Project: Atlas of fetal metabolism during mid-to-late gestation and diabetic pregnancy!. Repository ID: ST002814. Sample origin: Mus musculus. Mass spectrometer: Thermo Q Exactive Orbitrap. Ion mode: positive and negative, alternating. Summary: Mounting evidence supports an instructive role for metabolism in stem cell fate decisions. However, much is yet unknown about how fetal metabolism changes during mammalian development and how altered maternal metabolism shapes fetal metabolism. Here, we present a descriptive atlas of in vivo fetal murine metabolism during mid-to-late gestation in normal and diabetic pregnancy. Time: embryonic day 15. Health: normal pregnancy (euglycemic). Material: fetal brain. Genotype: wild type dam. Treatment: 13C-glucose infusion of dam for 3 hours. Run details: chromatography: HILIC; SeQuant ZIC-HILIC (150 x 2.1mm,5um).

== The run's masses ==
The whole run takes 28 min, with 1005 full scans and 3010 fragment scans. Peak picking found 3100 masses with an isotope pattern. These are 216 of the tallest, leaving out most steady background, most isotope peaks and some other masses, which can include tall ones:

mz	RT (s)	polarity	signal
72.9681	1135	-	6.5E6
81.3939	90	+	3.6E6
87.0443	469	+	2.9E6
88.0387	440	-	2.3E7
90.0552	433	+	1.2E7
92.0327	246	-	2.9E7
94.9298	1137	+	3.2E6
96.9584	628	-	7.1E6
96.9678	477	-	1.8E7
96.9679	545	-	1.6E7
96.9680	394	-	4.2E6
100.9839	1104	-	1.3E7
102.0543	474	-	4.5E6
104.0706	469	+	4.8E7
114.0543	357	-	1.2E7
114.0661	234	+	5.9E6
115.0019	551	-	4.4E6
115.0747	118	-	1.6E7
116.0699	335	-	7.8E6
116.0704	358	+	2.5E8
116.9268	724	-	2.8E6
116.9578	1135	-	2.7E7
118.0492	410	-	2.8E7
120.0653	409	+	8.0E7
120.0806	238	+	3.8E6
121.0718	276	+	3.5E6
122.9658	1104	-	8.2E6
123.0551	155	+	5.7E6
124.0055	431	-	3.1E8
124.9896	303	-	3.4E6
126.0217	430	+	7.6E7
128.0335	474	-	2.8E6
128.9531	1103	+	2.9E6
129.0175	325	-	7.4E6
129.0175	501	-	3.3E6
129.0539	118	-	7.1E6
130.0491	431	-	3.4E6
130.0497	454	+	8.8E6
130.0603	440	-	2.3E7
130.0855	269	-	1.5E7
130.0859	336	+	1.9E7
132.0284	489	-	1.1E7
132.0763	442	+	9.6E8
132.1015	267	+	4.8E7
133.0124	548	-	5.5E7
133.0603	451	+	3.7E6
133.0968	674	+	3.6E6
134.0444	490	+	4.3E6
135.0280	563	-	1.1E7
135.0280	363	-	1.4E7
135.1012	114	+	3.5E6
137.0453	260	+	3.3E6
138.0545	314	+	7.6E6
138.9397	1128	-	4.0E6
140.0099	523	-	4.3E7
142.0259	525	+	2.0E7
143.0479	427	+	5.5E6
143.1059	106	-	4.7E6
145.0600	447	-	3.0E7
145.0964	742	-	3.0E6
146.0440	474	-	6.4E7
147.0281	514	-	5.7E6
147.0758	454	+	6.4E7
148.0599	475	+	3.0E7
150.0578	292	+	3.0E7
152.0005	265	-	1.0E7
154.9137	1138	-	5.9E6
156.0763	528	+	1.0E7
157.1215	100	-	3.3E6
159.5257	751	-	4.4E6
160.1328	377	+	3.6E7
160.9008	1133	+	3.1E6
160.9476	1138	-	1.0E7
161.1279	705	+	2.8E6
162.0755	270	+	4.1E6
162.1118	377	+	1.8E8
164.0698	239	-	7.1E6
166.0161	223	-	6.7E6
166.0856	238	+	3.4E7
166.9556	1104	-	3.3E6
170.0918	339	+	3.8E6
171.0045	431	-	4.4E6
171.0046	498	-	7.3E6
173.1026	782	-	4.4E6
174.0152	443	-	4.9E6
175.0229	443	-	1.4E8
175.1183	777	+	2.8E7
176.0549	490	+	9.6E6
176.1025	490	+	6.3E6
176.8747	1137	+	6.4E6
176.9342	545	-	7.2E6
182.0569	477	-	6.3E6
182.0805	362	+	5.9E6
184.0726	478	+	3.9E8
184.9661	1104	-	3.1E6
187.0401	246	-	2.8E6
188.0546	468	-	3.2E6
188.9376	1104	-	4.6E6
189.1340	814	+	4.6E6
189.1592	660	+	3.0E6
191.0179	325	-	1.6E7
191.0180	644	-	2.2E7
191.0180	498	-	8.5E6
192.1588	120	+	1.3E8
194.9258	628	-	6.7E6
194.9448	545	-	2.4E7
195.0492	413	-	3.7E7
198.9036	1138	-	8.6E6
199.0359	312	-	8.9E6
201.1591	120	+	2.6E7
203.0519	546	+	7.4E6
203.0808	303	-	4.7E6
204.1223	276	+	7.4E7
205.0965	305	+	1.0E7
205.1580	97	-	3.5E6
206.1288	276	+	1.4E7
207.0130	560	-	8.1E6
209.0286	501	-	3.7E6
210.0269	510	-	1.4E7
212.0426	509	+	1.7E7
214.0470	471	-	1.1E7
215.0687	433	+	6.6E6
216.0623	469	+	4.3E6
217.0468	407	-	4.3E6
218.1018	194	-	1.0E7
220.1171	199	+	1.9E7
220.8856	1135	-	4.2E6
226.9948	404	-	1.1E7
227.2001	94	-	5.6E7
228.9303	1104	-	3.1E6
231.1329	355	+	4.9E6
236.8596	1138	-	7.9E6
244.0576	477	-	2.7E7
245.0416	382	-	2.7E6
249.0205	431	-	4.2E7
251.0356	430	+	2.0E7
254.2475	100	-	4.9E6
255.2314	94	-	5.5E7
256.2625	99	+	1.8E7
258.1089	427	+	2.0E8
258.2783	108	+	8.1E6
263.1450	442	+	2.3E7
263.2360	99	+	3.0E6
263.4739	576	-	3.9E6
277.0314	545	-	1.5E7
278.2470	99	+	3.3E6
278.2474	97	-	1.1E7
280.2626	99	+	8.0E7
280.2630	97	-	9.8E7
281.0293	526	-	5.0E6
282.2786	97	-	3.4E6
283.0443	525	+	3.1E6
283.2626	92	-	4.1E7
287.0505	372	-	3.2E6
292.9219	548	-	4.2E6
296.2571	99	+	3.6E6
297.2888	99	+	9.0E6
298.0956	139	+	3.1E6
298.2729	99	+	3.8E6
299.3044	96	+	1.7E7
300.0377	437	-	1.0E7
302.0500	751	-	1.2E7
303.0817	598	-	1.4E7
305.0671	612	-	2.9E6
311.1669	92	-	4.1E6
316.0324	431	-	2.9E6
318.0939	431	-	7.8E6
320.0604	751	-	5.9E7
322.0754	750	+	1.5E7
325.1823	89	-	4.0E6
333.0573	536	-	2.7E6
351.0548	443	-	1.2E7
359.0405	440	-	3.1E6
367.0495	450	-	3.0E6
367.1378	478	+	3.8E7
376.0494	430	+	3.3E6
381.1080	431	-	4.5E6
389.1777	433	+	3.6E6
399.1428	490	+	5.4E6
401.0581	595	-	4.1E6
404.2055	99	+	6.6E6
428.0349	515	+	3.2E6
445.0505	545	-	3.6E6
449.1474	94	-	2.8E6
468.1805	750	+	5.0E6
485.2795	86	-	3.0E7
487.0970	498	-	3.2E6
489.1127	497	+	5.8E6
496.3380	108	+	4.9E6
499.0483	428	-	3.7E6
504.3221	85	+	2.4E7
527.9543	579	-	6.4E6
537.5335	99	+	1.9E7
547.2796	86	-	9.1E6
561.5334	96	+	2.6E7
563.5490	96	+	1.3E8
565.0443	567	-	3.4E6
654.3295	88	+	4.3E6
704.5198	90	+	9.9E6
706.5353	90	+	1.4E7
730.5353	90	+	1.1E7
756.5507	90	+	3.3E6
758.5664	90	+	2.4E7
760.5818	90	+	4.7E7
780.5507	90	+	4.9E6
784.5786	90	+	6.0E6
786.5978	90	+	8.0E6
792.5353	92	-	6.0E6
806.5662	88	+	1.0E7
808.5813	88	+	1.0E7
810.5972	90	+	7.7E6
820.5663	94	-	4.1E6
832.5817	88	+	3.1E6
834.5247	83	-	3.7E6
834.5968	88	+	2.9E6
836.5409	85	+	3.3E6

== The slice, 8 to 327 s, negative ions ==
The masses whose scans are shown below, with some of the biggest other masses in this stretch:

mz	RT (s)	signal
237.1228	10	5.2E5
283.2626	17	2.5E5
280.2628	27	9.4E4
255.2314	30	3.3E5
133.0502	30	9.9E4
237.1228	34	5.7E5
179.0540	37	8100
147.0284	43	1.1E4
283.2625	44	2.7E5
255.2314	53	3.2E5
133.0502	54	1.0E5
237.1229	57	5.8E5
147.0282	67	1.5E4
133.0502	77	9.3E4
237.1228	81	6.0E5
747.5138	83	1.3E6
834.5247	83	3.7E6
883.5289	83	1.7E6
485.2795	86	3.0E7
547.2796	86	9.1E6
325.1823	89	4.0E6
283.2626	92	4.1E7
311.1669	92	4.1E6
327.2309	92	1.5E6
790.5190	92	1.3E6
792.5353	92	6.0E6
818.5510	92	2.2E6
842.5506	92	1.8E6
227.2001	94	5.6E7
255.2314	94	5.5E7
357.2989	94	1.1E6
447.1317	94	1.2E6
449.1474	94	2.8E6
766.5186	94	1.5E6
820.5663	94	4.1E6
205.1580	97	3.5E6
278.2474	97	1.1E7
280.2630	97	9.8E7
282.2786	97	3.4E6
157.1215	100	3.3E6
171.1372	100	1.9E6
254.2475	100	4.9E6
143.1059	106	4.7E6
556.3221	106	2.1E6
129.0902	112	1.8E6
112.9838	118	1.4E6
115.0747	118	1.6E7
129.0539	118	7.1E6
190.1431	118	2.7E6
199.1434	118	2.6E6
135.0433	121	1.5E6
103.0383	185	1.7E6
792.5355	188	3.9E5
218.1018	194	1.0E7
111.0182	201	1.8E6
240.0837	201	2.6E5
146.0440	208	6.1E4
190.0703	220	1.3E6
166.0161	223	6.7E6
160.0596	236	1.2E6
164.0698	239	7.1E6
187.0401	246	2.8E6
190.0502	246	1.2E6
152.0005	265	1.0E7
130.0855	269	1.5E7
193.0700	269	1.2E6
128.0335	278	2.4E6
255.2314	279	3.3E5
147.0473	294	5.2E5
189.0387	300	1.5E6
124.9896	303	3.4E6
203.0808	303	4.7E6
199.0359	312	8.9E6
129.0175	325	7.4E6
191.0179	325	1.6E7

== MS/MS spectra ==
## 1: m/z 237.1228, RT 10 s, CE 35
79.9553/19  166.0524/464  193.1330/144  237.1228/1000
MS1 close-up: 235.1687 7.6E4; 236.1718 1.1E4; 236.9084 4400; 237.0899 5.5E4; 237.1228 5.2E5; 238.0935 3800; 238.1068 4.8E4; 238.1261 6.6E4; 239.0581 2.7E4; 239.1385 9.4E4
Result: Tentative composition C12H17N2O3-. This scan alone may not settle the call.

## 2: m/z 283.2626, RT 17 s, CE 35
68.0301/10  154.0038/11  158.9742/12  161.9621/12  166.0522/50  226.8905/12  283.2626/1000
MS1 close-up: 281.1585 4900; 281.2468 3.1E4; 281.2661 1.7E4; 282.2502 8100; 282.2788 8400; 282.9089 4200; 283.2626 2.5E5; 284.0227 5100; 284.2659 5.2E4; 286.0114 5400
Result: Tentative composition C18H35O2-.

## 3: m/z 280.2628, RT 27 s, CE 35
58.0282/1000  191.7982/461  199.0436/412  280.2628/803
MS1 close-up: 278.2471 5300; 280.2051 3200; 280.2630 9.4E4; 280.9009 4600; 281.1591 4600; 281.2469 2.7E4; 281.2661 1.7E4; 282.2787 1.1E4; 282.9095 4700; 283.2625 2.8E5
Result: Tentative composition C18H34NO-. Much of the strong signal is not assigned to this ion.

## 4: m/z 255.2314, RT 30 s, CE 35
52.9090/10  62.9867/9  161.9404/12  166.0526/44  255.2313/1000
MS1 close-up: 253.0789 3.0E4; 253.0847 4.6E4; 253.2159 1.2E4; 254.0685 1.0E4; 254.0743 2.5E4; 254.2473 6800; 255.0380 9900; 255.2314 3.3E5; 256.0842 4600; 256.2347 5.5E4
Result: Tentative composition C16H31O2-.

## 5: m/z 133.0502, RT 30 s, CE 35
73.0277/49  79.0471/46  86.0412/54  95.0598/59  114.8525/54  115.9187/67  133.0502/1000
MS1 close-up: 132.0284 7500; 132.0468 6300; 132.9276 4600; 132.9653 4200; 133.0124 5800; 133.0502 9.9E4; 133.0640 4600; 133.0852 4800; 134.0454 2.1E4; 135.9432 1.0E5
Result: Tentative composition C5H9O4-.

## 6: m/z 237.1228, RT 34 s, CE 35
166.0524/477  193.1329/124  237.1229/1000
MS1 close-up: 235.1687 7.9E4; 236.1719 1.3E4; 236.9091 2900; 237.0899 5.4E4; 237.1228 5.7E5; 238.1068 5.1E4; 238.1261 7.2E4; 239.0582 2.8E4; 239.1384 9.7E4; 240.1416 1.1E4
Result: Tentative composition C12H17N2O3-. This scan alone may not settle the call.

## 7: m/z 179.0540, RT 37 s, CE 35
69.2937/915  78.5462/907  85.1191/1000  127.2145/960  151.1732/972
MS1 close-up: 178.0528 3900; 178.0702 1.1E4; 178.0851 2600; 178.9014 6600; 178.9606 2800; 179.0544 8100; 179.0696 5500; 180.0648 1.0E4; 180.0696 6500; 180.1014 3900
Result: Tentative composition C6H11O6-. Another ion of the same compound would help confirm this. Much of the strong signal is not assigned to this ion. The spectrum may be mixed.

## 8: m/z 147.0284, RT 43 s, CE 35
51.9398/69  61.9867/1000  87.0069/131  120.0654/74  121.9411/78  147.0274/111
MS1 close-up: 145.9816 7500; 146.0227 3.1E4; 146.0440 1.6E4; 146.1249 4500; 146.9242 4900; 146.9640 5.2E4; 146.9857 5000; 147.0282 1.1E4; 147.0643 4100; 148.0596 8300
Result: Tentative composition C5H7O5-. This scan alone may not settle the call. Much of the strong signal is not assigned to this ion. The spectrum may be mixed.

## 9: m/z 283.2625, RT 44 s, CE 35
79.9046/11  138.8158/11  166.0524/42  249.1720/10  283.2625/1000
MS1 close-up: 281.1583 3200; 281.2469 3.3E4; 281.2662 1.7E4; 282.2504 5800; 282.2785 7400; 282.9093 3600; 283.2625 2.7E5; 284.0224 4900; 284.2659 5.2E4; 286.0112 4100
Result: Tentative composition C18H35O2-.

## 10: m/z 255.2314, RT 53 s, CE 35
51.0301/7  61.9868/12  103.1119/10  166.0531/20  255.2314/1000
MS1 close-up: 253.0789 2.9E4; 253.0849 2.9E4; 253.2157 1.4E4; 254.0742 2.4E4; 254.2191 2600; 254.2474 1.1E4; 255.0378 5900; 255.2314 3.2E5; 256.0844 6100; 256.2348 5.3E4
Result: The ion is C16H31O2-.

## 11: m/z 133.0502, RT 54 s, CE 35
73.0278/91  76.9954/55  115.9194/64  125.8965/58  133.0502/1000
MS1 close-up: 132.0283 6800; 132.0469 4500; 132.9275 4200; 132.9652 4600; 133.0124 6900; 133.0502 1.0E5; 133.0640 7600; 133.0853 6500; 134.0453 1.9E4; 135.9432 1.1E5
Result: Tentative composition C5H9O4-.

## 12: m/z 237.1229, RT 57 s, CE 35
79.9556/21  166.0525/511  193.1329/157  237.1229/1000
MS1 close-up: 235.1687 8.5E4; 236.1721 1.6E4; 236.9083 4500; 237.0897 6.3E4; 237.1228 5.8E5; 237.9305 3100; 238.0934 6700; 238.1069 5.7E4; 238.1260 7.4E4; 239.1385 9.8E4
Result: Tentative composition C12H17N2O3-. This scan alone may not settle the call.

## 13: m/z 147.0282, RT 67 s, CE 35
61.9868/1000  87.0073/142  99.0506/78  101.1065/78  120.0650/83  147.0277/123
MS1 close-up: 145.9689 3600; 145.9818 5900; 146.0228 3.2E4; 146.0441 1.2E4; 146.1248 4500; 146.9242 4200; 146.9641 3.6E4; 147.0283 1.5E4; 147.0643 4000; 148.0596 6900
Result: Tentative composition C5H7O5-. This scan alone may not settle the call. Much of the strong signal is not assigned to this ion. The spectrum may be mixed.

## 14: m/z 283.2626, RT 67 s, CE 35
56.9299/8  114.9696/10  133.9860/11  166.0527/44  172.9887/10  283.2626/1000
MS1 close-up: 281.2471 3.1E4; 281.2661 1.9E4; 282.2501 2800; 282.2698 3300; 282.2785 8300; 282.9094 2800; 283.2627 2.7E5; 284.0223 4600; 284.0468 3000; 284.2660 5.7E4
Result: Tentative composition C18H35O2-.

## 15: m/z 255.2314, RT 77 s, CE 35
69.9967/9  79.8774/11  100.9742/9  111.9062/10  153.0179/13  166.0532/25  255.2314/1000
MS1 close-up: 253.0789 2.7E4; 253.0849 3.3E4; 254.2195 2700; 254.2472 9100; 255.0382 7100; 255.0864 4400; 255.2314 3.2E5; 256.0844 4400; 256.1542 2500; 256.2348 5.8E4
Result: Tentative composition C16H31O2-.

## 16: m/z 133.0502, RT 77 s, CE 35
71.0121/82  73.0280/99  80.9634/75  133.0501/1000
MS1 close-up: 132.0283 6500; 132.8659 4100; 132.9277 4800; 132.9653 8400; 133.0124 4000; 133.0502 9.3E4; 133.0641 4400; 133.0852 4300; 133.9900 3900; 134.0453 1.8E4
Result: Tentative composition C5H9O4-.

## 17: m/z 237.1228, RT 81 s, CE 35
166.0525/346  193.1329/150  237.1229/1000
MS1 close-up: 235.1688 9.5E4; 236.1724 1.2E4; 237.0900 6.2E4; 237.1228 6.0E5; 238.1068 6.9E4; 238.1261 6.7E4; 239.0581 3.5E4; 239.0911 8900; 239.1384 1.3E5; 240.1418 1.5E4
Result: Tentative composition C12H17N2O3-. This scan alone may not settle the call.

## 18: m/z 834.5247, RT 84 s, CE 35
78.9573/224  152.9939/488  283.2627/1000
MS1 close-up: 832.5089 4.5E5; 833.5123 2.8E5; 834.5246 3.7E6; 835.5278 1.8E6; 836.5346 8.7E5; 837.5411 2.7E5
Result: Ion C46H77NO10P-, likely [M-H]- of C46H78NO10P; structure open.
Annotated peaks:
m/z 283.2627 C18H35O2-

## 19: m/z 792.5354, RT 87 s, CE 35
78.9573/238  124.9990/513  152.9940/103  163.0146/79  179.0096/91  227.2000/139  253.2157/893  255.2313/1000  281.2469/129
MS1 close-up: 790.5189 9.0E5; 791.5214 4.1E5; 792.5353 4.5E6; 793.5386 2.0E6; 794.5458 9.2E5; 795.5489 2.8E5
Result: [M-H]- of C41H80NO11P; a weak lead is CCCCCCCCCCCCCCCC(=O)OCC(COP(=O)(O)OCCNC(=O)OCCOC)OC(=O)CCCCCCCCCCCCCCC or something close to it.
Annotated peaks:
m/z 227.2000 C14H27O2-
m/z 253.2157 C16H29O2-
m/z 255.2313 C16H31O2-
m/z 281.2469 C18H33O2-

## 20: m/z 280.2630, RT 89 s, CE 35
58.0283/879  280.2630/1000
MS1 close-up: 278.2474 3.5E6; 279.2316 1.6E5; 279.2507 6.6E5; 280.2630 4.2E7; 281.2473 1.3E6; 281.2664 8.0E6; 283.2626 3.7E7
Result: The ion is C18H34NO-.

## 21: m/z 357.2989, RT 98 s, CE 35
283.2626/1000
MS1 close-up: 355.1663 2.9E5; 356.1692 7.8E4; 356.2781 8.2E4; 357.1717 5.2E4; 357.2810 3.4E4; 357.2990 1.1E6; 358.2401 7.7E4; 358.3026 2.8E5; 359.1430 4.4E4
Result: The ion is C21H41O4-.
Annotated peaks:
m/z 283.2626 C18H35O2- (loss of C3H6O2)

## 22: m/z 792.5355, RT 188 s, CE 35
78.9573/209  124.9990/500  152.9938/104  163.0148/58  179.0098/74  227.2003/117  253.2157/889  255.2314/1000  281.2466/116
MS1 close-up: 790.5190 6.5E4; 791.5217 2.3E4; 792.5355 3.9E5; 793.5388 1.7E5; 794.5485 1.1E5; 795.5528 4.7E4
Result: [M-H]- of C41H80NO11P; a weak lead is CCCCCCCCCCCCCCCC(=O)OCC(COP(=O)(O)OCCNC(=O)OCCOC)OC(=O)CCCCCCCCCCCCCCC or something close to it.
Annotated peaks:
m/z 227.2003 C14H27O2-
m/z 253.2157 C16H29O2-
m/z 255.2314 C16H31O2-
m/z 281.2466 C18H33O2-

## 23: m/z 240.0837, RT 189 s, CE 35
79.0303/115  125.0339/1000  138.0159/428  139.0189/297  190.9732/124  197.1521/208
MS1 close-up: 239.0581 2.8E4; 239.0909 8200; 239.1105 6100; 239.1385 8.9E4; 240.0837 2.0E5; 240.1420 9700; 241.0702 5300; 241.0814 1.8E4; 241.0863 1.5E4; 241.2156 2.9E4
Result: pantothenic acid, CC(C)(CO)C(O)C(=O)NCCC(=O)O; C9H17NO5, [M+Na-2H]-. No standard was run. Likely class: Organooxygen compounds. Another ion of the same compound would help confirm this.
Annotated peaks:
m/z 138.0159 C4H5NNaO3- (loss of C5H10O2)

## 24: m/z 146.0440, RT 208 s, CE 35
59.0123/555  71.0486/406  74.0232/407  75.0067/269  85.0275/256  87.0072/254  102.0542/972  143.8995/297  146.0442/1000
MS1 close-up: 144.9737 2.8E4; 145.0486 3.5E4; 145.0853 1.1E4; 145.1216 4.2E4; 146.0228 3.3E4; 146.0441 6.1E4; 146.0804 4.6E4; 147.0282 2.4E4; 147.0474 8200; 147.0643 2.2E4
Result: The ion is C5H8NO4-. May be an in-source fragment. The spectrum may be mixed.

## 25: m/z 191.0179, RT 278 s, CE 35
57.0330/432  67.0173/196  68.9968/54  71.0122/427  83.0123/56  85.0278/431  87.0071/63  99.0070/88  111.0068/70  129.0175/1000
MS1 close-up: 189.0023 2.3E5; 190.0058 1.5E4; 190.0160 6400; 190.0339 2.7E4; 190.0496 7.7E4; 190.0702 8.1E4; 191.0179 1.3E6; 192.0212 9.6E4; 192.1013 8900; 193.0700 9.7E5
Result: The ion is C6H7O7-. Much of the strong signal is not assigned to this ion.

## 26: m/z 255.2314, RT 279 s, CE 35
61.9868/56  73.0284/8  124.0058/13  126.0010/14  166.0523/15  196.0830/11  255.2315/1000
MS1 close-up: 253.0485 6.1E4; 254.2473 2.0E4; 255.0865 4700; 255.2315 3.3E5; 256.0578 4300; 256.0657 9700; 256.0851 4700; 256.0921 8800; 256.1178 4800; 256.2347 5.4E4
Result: Tentative composition C16H31O2-.

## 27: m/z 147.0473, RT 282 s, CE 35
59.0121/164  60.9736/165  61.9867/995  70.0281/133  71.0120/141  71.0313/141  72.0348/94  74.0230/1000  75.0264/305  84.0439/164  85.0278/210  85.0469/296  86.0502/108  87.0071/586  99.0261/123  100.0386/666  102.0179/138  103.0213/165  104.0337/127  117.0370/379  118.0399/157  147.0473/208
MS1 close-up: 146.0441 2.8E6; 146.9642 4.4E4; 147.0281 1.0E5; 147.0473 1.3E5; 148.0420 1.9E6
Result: Tentative composition C5H8NO4-. What was isolated is the M+1 isotope of that ion. The spectrum may be mixed.

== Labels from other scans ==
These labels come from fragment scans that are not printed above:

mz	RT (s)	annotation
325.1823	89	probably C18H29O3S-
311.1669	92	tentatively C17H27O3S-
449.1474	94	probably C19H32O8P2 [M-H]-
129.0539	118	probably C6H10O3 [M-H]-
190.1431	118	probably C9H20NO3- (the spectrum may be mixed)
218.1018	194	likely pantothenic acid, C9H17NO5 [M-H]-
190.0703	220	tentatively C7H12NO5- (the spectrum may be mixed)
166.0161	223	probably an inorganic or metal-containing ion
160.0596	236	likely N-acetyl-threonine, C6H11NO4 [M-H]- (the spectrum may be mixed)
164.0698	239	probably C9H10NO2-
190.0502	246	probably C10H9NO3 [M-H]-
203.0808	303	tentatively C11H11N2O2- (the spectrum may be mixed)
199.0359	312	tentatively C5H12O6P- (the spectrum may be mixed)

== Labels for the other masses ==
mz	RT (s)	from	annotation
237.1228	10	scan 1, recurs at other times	tentatively C12H17N2O3- (perhaps background, or a peak's tail)
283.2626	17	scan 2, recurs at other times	tentatively C18H35O2- (perhaps background, or a peak's tail)
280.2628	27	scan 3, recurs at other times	tentatively C18H34NO- (the spectrum may be mixed) (perhaps background, or a peak's tail)
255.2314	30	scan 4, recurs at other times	tentatively C16H31O2- (perhaps background, or a peak's tail)
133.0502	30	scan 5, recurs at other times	tentatively C5H9O4- (perhaps background, or a peak's tail)
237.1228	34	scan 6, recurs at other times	tentatively C12H17N2O3- (perhaps background, or a peak's tail)
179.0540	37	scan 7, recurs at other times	tentatively C6H11O6- (the spectrum may be mixed) (perhaps background, or a peak's tail)
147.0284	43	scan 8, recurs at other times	tentatively C5H7O5- (the spectrum may be mixed) (perhaps background, or a peak's tail)
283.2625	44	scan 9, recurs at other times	tentatively C18H35O2- (perhaps background, or a peak's tail)
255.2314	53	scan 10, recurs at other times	probably C16H31O2- (perhaps background, or a peak's tail)
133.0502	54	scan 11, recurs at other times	tentatively C5H9O4- (perhaps background, or a peak's tail)
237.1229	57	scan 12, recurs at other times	tentatively C12H17N2O3- (perhaps background, or a peak's tail)
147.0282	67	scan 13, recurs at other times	tentatively C5H7O5- (the spectrum may be mixed) (perhaps background, or a peak's tail)
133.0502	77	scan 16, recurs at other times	tentatively C5H9O4- (perhaps background, or a peak's tail)
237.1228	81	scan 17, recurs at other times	tentatively C12H17N2O3- (perhaps background, or a peak's tail)
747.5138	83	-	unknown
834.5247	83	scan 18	probably C46H78NO10P [M-H]-
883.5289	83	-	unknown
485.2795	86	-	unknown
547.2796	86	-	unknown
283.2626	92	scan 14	tentatively C18H35O2-
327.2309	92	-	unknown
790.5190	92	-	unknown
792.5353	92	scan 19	tentatively CCCCCCCCCCCCCCCC(=O)OCC(COP(=O)(O)OCCNC(=O)OCCOC)OC(=O)CCCCCCCCCCCCCCC or an isomer, C41H80NO11P [M-H]-
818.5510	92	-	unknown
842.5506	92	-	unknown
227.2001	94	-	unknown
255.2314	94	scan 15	tentatively C16H31O2-
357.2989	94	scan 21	C21H41O4-
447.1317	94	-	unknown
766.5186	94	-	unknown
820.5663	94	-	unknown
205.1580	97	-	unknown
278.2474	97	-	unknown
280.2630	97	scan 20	probably C18H34NO-
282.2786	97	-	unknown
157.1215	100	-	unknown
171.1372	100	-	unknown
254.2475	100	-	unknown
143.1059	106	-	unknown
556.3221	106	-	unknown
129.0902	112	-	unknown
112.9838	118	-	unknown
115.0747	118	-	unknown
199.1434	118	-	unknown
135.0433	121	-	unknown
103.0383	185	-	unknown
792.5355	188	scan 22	tentatively CCCCCCCCCCCCCCCC(=O)OCC(COP(=O)(O)OCCNC(=O)OCCOC)OC(=O)CCCCCCCCCCCCCCC or an isomer, C41H80NO11P [M-H]-
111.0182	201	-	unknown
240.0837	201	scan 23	likely pantothenic acid, C9H17NO5 [M+Na-2H]-
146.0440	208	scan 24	probably C5H8NO4- (the spectrum may be mixed)
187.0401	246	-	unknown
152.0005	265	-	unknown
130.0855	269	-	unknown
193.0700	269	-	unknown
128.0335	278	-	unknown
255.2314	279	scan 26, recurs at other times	tentatively C16H31O2- (perhaps background, or a peak's tail)
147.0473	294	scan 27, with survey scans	probably an isotope peak of 146.0441
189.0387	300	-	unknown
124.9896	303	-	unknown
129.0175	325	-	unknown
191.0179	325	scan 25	probably C6H7O7- (the spectrum may be mixed)